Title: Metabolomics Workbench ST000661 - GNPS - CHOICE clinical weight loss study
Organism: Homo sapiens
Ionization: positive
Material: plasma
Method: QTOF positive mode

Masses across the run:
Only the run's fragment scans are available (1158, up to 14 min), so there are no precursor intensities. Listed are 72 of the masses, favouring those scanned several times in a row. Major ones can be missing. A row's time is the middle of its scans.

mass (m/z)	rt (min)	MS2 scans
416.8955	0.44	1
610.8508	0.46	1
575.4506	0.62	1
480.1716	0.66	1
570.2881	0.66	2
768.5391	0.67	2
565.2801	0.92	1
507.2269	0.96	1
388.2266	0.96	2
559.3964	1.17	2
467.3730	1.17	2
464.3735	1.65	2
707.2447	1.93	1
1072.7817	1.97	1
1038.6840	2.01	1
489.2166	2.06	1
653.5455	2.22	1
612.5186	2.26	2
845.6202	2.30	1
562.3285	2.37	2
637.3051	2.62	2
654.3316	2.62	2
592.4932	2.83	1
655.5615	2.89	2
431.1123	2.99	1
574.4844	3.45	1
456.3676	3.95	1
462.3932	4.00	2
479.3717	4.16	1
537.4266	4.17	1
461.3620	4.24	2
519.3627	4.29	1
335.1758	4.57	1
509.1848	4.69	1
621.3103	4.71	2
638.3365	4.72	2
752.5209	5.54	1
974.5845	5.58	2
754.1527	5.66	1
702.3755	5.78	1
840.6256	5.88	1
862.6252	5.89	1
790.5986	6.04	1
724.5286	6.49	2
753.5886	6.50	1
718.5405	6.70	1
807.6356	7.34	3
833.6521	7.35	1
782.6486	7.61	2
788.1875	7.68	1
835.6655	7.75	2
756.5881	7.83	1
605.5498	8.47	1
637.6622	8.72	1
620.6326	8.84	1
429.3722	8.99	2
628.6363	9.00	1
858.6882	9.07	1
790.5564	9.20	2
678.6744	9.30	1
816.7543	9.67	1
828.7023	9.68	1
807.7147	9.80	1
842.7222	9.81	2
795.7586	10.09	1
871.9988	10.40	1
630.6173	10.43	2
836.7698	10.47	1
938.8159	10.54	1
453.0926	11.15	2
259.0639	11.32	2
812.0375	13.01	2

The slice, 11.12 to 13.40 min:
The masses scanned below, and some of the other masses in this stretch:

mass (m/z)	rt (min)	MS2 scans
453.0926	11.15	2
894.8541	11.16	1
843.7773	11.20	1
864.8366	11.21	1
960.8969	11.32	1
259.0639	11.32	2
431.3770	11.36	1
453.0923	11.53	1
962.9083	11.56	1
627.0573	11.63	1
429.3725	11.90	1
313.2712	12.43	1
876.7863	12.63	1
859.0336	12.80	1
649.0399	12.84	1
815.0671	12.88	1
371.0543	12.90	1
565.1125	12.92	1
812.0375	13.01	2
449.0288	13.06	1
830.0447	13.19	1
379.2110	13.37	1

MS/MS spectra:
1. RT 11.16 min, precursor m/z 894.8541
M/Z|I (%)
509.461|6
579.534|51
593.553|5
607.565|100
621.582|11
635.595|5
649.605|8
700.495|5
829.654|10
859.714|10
Likely formula C56H108O6 ([M+NH4]+, ion C56H112NO6+). Class: Glycerolipids.
Peak formulas, by exact mass: 635.595 C41H79O4+ | 621.582 C40H77O4+ | 607.565 C39H75O4+ | 593.553 C38H73O4+ | 579.534 C37H71O4+

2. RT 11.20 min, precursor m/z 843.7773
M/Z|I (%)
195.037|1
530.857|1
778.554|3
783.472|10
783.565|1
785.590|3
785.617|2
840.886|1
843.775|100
Tentative composition C53H104NaO5+. Another ion of the same compound would help confirm this.

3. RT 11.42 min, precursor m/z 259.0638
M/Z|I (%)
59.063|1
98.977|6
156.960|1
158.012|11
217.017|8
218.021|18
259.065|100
Reads as iron adduct ion (FeC13H17NO+).

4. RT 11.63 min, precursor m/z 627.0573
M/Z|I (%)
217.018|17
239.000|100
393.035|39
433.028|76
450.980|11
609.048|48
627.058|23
Precursor loses H2O to 609.048. Candidate ion formulas, none certain: C23H19N2O19+ 0.14. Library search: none.

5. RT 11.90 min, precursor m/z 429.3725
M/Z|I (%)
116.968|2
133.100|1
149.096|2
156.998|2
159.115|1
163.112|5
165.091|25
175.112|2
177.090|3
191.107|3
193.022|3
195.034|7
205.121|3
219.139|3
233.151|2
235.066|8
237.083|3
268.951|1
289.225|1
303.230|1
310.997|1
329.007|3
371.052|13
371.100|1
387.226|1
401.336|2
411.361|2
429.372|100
Likely formula C29H48O2 ([M+H]+, ion C29H49O2+).

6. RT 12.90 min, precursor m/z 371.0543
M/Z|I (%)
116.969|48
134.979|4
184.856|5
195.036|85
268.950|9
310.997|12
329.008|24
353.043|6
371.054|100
Reads as metal adduct ion.

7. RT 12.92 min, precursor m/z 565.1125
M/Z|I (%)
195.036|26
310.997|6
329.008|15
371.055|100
Candidate ion formulas, none certain: C25H26O13P+ 0.15. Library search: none.

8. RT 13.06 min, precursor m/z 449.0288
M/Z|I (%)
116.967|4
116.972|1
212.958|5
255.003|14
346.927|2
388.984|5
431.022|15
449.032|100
Candidate ion formulas, none certain: C15H16FN2O9P2+ 0.21. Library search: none.

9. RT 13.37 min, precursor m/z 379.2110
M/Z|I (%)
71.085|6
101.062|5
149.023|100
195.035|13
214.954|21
Tentative composition C21H31O6+. Class: Benzene and substituted derivatives.
Peak formulas, by exact mass: 149.023 C8H5O3+ | 71.085 C5H11+

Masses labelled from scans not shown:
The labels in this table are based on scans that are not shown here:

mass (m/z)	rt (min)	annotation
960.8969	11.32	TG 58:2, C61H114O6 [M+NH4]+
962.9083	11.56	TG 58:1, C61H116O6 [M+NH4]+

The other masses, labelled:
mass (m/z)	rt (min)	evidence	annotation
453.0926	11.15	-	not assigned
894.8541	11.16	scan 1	probably C56H108O6 [M+NH4]+
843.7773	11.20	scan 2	tentatively C53H104NaO5+
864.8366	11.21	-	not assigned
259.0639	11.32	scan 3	probably an iron adduct ion
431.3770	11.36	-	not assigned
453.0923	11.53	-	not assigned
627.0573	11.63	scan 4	not assigned
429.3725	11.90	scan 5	probably C29H48O2 [M+H]+
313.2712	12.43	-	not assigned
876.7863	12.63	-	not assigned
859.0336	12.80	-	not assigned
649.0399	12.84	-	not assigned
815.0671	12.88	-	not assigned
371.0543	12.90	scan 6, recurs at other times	probably a metal adduct ion (perhaps background, or a peak's tail)
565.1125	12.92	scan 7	not assigned
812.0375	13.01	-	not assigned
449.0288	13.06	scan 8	not assigned
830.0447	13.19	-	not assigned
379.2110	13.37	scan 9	tentatively C21H31O6+